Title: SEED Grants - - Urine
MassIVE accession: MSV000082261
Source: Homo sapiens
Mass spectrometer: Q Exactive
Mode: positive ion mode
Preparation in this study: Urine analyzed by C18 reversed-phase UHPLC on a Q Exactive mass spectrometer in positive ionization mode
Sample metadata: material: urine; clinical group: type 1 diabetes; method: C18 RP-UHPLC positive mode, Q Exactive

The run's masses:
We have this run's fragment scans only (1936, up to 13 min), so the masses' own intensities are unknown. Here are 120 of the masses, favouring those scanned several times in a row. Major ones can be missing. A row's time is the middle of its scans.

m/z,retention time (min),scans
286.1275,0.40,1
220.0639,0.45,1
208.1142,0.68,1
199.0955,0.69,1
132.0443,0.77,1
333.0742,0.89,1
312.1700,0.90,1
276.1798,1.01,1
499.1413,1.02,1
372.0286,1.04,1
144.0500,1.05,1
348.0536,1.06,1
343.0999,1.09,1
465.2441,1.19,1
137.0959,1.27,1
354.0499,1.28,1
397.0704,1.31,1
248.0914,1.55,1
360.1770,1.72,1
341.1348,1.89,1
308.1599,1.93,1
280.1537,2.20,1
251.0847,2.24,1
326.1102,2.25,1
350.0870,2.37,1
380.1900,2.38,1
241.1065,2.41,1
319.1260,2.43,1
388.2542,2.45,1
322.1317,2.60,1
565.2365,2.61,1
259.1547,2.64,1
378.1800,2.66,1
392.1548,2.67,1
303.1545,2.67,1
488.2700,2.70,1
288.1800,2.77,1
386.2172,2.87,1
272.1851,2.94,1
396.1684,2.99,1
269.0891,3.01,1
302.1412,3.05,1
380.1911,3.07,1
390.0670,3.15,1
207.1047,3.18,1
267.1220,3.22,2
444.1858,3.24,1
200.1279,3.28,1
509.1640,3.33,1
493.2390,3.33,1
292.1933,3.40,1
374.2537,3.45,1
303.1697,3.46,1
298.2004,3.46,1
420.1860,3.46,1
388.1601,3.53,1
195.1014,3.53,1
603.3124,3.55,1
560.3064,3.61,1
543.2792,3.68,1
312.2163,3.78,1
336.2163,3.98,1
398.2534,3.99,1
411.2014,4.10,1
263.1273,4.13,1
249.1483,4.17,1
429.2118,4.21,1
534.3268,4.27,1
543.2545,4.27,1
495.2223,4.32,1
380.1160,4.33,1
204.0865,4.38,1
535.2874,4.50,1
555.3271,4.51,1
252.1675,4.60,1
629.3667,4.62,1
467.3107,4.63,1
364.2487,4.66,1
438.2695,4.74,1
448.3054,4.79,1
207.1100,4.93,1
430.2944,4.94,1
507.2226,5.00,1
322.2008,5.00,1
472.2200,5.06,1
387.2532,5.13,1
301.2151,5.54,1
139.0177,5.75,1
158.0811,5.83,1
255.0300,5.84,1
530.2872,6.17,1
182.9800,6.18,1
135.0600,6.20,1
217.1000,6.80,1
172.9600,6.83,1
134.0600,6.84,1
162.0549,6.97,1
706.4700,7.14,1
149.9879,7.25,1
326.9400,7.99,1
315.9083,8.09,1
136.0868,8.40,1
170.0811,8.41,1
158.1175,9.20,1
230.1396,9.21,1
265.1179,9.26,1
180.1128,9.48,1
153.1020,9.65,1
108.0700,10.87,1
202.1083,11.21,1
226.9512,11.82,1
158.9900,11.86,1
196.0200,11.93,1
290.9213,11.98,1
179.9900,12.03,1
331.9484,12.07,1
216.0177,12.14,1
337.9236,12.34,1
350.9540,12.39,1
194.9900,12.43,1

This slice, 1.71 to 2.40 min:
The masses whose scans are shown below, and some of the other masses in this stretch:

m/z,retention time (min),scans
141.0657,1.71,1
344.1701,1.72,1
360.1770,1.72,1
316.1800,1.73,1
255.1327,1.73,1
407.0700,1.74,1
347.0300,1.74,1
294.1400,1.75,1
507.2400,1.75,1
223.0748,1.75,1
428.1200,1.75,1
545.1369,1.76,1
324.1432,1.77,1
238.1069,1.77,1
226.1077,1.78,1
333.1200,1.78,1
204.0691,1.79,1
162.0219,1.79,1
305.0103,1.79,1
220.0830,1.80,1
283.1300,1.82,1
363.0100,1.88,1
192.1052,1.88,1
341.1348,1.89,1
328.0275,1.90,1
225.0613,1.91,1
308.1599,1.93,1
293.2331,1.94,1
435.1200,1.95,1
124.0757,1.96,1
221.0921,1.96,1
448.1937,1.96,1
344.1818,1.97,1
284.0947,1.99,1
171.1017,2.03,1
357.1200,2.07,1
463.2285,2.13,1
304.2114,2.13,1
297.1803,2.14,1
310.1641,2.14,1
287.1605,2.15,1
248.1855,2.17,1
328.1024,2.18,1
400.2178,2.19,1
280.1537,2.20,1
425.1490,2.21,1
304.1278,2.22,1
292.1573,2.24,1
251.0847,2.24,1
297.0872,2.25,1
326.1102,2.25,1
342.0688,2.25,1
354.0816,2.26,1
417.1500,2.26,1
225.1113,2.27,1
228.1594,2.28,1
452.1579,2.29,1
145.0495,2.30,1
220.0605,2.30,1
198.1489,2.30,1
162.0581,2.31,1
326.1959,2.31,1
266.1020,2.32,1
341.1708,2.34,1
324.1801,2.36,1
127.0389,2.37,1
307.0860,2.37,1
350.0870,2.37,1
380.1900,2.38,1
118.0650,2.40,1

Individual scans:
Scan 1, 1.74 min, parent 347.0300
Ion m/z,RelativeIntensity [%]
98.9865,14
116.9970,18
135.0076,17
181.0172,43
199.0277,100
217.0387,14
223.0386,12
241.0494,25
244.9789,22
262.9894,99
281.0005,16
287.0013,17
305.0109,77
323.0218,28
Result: Unassigned.

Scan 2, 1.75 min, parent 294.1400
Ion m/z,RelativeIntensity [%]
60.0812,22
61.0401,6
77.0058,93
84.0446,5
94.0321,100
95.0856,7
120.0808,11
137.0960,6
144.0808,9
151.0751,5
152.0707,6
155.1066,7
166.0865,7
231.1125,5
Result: Fragments with one fitting formula: 84.0446 C4H6NO+, 60.0812 C3H10N+.

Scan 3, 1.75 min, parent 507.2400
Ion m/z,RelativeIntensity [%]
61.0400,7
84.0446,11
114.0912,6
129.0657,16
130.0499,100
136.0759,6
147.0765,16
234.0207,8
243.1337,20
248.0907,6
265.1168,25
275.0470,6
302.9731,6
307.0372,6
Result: Best ion formula, uncertain: C22H36N4NaO8+. A better scan would help confirm this.
Peak assignments:
  265.1168: C11H18N2NaO4+
  243.1337: C11H19N2O4+
  147.0765: C5H11N2O3+
  136.0759: C8H10NO+
  130.0499: C5H8NO3+
  129.0657: C5H9N2O2+
  114.0912: C6H12NO+
  84.0446: C4H6NO+

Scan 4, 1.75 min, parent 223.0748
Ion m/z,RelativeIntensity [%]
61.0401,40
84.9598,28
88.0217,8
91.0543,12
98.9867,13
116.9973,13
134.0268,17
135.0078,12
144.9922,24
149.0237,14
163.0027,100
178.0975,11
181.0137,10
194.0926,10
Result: Best ion formula, uncertain: C7H15N2O4S+. A better scan would help confirm this. Some main peaks are unassigned, so the spectrum may be mixed.

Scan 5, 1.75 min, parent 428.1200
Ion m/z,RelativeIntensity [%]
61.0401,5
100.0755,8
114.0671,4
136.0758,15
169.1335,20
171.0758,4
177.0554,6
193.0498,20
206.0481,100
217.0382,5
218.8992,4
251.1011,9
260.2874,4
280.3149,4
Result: Ranked ion formulas (unconfirmed): C19H18N5O7+ 0.33. Fragments with one fitting formula: 169.1335 C9H17N2O+, 136.0758 C8H10NO+, 100.0755 C5H10NO+.

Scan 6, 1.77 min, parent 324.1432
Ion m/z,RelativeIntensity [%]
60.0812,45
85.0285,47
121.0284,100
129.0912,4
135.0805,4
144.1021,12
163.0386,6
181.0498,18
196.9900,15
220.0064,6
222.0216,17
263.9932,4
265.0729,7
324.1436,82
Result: Best ion formula, uncertain: C16H22NO6+.
Peak assignments:
  324.1436: C16H22NO6+ precursor
  181.0498: C9H9O4+ (C7H13NO2 lost)
  163.0386: C9H7O3+ (C7H15NO3 lost)
  144.1021: C7H14NO2+ (C9H8O4 lost)
  135.0805: C9H11O+ (C7H11NO5 lost)
  129.0912: C7H13O2+ (C9H9NO4 lost)
  121.0284: C7H5O2+
  85.0285: C4H5O2+
  60.0812: C3H10N+

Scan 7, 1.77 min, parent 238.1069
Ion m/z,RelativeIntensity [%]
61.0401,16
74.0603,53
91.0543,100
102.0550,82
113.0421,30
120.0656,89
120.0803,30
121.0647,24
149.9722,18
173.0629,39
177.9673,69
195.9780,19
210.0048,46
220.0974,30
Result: Tentatively phenylacetylthreonine, CC(O)C(NC(=O)Cc1ccccc1)C(=O)O or a related isomer (C12H15NO4, [M+H]+). Class: Carboxylic acids and derivatives.
Peak assignments:
  220.0974: C12H14NO3+ (H2O lost)
  121.0647: C8H9O+ (C4H7NO3 lost)
  120.0803: C8H10N+ (C4H6O4 lost)
  120.0656: C4H10NO3+ (C8H6O lost)
  102.0550: C4H8NO2+ (C8H8O2 lost)
  91.0543: C7H7+ (C5H9NO4 lost)
  74.0603: C3H8NO+ (C9H8O3 lost)
Possible structures for C12H15NO4 [M+H]+ (probability):
  phenylacetylthreonine, CC(O)C(NC(=O)Cc1ccccc1)C(=O)O 0.20
  none of these 0.80

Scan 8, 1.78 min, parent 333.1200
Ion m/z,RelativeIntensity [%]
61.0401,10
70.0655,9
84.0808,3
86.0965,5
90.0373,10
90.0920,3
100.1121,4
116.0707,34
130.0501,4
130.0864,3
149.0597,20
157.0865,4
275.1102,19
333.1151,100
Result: Fragments with one fitting formula: 157.0865 C8H13O3+, 130.0864 C6H12NO2+, 130.0501 C5H8NO3+, 116.0707 C5H10NO2+, 100.1121 C6H14N+, 90.0920 C4H12NO+, 86.0965 C5H12N+, 84.0808 C5H10N+, 70.0655 C4H8N+.

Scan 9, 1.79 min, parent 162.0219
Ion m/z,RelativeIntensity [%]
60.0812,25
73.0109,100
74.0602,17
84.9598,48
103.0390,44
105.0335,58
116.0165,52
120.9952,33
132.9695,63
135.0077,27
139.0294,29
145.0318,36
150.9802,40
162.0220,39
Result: Best ion formula, uncertain: C5H8NO3S+. Possibly formed in the source.

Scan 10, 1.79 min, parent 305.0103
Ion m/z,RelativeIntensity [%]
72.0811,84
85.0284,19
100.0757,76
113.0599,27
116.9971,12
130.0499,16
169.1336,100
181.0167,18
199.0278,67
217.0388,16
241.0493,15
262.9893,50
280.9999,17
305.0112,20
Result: Fragments with one fitting formula: 100.0757 C5H10NO+, 85.0284 C4H5O2+, 72.0811 C4H10N+.

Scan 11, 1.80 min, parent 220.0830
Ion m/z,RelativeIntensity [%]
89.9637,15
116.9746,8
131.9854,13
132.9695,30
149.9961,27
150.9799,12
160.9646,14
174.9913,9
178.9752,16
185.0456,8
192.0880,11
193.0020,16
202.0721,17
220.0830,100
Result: Best ion formula, uncertain: C9H10N5O2+. This spectrum alone may not be enough to confirm it. Some main peaks are unassigned, so the spectrum may be mixed.

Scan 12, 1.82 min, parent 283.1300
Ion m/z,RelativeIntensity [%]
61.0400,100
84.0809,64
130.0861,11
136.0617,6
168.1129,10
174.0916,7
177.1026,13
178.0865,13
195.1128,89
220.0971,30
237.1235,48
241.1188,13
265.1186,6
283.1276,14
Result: Likely formula C13H18N2O5 ([M+H]+, ion C13H19N2O5+). Class: Carboxylic acids and derivatives.
Peak assignments:
  283.1276: C13H19N2O5+ precursor
  265.1186: C13H17N2O4+ (H2O lost)
  241.1188: C11H17N2O4+ (C2H2O lost)
  237.1235: C12H17N2O3+ (CH2O2 lost)
  220.0971: C12H14NO3+ (CH5NO2 lost)
  195.1128: C10H15N2O2+ (C3H4O3 lost)
  178.0865: C10H12NO2+ (C3H7NO3 lost)
  177.1026: C10H13N2O+ (C3H6O4 lost)
  174.0916: C11H12NO+ (C2H7NO4 lost)
  130.0861: C6H12NO2+ (C7H7NO3 lost)
  84.0809: C5H10N+ (C8H9NO5 lost)

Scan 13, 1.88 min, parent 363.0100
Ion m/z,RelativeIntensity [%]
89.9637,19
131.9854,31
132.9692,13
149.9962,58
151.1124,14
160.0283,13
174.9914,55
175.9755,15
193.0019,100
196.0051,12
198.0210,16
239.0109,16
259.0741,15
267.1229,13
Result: Likely iron adduct ion: FeC14H15N2O4S+.

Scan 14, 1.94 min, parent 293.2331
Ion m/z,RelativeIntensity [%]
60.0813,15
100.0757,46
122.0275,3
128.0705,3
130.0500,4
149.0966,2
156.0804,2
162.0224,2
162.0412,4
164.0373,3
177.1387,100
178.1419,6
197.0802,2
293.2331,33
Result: Ranked ion formulas (unconfirmed): C16H29N4O+ 0.44. Fragments with one fitting formula: 100.0757 C5H10NO+, 60.0813 C3H10N+.

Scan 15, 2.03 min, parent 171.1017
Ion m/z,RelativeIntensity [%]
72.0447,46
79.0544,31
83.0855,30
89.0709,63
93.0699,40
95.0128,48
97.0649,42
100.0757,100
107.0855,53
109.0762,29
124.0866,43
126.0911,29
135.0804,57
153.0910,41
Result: Losses from the precursor: H2O to 153.0910, 2 H2O to 135.0804, CH2O2 + H2O to 107.0855. Fragments with one fitting formula: 126.0911 C7H12NO+, 124.0866 C6H10N3+, 109.0762 C6H9N2+, 107.0855 C8H11+, 100.0757 C5H10NO+, 97.0649 C6H9O+, 93.0699 C7H9+, 83.0855 C6H11+, 79.0544 C6H7+.

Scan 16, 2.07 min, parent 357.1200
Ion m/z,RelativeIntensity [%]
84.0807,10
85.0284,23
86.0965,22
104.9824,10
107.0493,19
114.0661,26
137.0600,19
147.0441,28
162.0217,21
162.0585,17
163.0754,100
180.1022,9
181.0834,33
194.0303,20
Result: Fragments with one fitting formula: 137.0600 C8H9O2+, 114.0661 C4H8N3O+, 107.0493 C7H7O+, 86.0965 C5H12N+, 85.0284 C4H5O2+, 84.0807 C5H10N+.

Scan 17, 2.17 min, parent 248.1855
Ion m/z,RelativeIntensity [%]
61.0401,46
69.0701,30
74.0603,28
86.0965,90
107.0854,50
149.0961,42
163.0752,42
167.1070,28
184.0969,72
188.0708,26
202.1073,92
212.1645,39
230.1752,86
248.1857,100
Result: Best ion formula, uncertain: C12H26NO4+.
Peak assignments:
  248.1857: C12H26NO4+ precursor
  230.1752: C12H24NO3+ (H2O lost)
  212.1645: C12H22NO2+ (2 H2O lost)
  167.1070: C10H15O2+
  149.0961: C10H13O+
  107.0854: C8H11+
  86.0965: C5H12N+ (C7H14O4 lost)
  74.0603: C3H8NO+ (C9H18O3 lost)
  69.0701: C5H9+ (C7H17NO4 lost)

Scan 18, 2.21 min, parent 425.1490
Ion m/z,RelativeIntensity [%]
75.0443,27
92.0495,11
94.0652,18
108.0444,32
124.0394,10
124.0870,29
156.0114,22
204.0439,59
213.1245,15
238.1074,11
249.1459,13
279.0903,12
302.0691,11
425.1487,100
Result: Likely formula C18H24N4O6S ([M+H]+, ion C18H25N4O6S+).
Peak assignments:
  425.1487: C18H25N4O6S+ precursor
  302.0691: C12H16NO6S+ (C6H9N3 lost)
  238.1074: C12H16NO4+ (C6H9N3O2S lost)
  156.0114: C6H6NO2S+
  124.0870: C6H10N3+
  124.0394: C6H6NO2+
  108.0444: C6H6NO+
  94.0652: C6H8N+
  92.0495: C6H6N+
  75.0443: C3H7O2+
Possible structures for C18H24N4O6S [M+H]+ (probability):
  Cc1cc(C)nc(NS(=O)(=O)c2ccc(NC3OC(C)C(O)C(O)C3O)cc2)n1 (in silico) 0.21
  none of these 0.79

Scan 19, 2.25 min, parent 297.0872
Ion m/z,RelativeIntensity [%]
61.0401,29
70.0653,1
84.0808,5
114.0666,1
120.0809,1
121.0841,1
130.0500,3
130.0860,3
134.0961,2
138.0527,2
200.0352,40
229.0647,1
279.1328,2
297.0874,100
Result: Likely formula C11H18N2O4S ([M+Na]+, ion C11H18N2NaO4S+). Class: Carboxylic acids and derivatives. Another ion of the same compound would help confirm this.
Peak assignments:
  297.0874: C11H18N2NaO4S+ precursor
  200.0352: C6H11NNaO3S+ (C5H7NO lost)
  138.0527: C5H9NNaO2+ (C6H9NO2S lost)
  134.0961: C9H12N+ (C2H6NNaO4S lost)
  130.0860: C6H12NO2+ (C5H6NNaO2S lost)
  130.0500: C5H8NO3+ (C6H10NNaOS lost)
  84.0808: C5H10N+

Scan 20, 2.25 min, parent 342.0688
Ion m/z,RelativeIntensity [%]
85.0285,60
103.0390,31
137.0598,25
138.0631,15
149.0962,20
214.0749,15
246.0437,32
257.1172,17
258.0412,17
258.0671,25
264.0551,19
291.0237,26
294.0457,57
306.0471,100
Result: Likely calcium adduct ion: CaC13H20NO5S+.

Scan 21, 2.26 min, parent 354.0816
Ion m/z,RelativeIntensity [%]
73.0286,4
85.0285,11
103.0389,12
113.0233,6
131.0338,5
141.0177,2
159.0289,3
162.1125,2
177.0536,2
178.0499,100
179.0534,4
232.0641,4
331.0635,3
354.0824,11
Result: Likely formula C15H15NO9 ([M+H]+, ion C15H16NO9+).
Peak assignments:
  354.0824: C15H16NO9+ precursor
  178.0499: C9H8NO3+ (C6H8O6 lost)
  131.0338: C5H7O4+
  113.0233: C5H5O3+
  103.0389: C4H7O3+
  85.0285: C4H5O2+
  73.0286: C3H5O2+

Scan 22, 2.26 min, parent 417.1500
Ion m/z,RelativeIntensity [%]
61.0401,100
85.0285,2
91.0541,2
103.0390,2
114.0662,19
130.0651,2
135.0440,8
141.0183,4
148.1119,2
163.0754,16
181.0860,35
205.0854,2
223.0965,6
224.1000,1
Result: Best ion formula, uncertain: C17H25N2O10+. Another ion of the same compound would help confirm this.
Peak assignments:
  223.0965: C12H15O4+ (C5H10N2O6 lost)
  181.0860: C10H13O3+
  163.0754: C10H11O2+
  135.0440: C8H7O2+

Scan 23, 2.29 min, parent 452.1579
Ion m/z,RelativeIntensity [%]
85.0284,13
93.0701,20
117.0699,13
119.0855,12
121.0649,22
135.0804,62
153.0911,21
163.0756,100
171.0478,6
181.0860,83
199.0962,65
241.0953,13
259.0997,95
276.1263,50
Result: Best ion formula, uncertain: C18H30NO10S+.
Peak assignments:
  276.1263: C12H22NO4S+ (C6H8O6 lost)
  259.0997: C12H19O4S+ (C6H11NO6 lost)
  241.0953: C11H15NO5+•
  199.0962: C10H15O4+
  181.0860: C10H13O3+
  171.0478: C8H11O2S+
  163.0756: C10H11O2+
  153.0911: C9H13O2+
  135.0804: C9H11O+
  121.0649: C8H9O+
  119.0855: C9H11+
  117.0699: C9H9+
  93.0701: C7H9+
  85.0284: C4H5O2+

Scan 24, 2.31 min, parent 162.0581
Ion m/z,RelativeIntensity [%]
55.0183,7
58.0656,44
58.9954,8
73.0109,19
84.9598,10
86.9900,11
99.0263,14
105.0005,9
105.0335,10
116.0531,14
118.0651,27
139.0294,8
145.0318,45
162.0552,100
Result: Losses from the precursor: NH3 to 145.0318, CH2O2 to 116.0531. Fragments with one fitting formula: 58.0656 C3H8N+, 55.0183 C3H3O+.

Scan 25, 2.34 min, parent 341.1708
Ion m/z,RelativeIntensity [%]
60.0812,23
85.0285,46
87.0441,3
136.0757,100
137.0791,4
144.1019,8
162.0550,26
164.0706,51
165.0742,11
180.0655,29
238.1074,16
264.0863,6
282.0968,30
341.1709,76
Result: Best ion formula, uncertain: C16H25N2O6+.
Peak assignments:
  341.1709: C16H25N2O6+ precursor
  282.0968: C13H16NO6+ (C3H9N lost)
  264.0863: C13H14NO5+
  238.1074: C12H16NO4+ (C4H9NO2 lost)
  180.0655: C9H10NO3+ (C7H15NO3 lost)
  164.0706: C9H10NO2+ (C7H15NO4 lost)
  162.0550: C9H8NO2+ (C7H17NO4 lost)
  144.1019: C7H14NO2+ (C9H11NO4 lost)
  136.0757: C8H10NO+
  85.0285: C4H5O2+
  60.0812: C3H10N+

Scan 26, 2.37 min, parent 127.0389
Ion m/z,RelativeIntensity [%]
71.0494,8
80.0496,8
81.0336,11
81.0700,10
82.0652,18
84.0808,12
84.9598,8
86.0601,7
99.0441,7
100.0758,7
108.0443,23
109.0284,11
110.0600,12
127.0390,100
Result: Losses from the precursor: H2O to 109.0284, CO to 99.0441, CH2O2 to 81.0336. Fragments with one fitting formula: 109.0284 C6H5O2+, 99.0441 C5H7O2+, 81.0336 C5H5O+, 71.0494 C4H7O+.

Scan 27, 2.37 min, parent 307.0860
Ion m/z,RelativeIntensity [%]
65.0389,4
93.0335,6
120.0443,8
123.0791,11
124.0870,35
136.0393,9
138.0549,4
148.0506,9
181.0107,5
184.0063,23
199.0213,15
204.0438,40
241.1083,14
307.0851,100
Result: Likely Cc1cc(C)nc(NS(=O)(=O)c2ccc(NC=O)cc2)n1 (C13H14N4O3S, [M+H]+).
Peak assignments:
  307.0851: C13H15N4O3S+ precursor
  241.1083: C13H13N4O+ (H2O2S lost)
  204.0438: C6H10N3O3S+ (C7H5N lost)
  184.0063: C7H6NO3S+ from *S(=O)(=O)c1ccc(NC=O)cc1
  148.0506: C7H6N3O+ (C6H9NO2S lost)
  138.0549: C7H8NO2+ (C6H7N3OS lost)
  136.0393: C7H6NO2+ (C6H9N3OS lost)
  124.0870: C6H10N3+ from *Nc1nc(C)cc(C)n1
  123.0791: C6H9N3+•
  120.0443: C7H6NO+ from *c1ccc(NC=O)cc1
  93.0335: C6H5O+
  65.0389: C5H5+
Possible structures for C13H14N4O3S [M+H]+ (probability):
  Cc1cc(C)nc(NS(=O)(=O)c2ccc(NC=O)cc2)n1 0.72
  none of these 0.28

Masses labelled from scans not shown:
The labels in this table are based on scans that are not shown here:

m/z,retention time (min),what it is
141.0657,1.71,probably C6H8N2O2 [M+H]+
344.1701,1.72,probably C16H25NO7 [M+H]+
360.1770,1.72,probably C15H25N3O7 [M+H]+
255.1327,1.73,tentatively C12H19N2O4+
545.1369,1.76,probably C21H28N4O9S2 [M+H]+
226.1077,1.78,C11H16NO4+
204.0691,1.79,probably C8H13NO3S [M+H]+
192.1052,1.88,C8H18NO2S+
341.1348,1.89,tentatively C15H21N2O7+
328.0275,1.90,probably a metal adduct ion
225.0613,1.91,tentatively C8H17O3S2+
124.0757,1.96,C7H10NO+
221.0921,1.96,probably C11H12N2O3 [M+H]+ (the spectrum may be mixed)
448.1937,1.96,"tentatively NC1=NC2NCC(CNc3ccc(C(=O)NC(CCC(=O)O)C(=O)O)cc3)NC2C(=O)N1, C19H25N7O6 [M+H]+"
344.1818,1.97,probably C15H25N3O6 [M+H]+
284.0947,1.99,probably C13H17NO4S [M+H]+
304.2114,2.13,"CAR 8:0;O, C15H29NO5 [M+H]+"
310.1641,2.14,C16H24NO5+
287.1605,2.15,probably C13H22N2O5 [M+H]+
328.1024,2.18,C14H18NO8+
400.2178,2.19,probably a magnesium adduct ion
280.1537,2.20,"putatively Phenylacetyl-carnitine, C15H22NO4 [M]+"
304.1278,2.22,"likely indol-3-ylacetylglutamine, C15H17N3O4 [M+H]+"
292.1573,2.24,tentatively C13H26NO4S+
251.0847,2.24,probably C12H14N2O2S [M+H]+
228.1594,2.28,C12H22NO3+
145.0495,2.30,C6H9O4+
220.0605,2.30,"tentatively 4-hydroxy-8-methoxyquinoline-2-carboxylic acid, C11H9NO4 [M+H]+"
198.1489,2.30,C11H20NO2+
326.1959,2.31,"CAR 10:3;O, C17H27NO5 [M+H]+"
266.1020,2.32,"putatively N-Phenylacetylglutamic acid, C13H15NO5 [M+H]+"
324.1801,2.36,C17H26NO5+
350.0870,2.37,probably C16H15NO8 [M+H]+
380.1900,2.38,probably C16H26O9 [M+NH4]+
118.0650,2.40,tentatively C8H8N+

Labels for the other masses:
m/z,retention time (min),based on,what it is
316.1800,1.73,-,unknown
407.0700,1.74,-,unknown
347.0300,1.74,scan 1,unknown
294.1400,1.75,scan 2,unknown
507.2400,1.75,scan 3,tentatively C22H36N4NaO8+
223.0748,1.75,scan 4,tentatively C7H15N2O4S+ (the spectrum may be mixed)
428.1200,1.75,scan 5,unknown
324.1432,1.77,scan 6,tentatively C16H22NO6+
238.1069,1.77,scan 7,"tentatively phenylacetylthreonine or an isomer, C12H15NO4 [M+H]+"
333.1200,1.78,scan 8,unknown
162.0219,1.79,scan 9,tentatively C5H8NO3S+
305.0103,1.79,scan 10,unknown
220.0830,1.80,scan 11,tentatively C9H10N5O2+ (the spectrum may be mixed)
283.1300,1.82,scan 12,probably C13H18N2O5 [M+H]+
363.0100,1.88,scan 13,probably an iron adduct ion
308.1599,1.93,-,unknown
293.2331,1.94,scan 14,unknown
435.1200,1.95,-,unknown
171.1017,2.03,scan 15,unknown
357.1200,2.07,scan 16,unknown
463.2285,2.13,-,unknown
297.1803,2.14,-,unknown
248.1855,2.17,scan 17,tentatively C12H26NO4+
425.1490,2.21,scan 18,probably C18H24N4O6S [M+H]+
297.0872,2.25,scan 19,probably C11H18N2O4S [M+Na]+
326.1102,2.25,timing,probably [M+Na]+ of the molecule that gives 304.1278 (likely indol-3-ylacetylglutamine)
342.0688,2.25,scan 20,probably a calcium adduct ion
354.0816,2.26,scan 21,probably C15H15NO9 [M+H]+
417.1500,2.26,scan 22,tentatively C17H25N2O10+
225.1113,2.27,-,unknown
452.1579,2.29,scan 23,tentatively C18H30NO10S+
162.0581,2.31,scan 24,unknown
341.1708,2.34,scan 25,tentatively C16H25N2O6+
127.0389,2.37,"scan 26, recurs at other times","unknown (perhaps background, or a peak's tail)"
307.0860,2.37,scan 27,"likely Cc1cc(C)nc(NS(=O)(=O)c2ccc(NC=O)cc2)n1, C13H14N4O3S [M+H]+"

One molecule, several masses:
- At 2.22 min, 2 masses probably come from one molecule, likely indol-3-ylacetylglutamine (C15H17N3O4): 304.1278 [M+H]+ and 326.1102 [M+Na]+.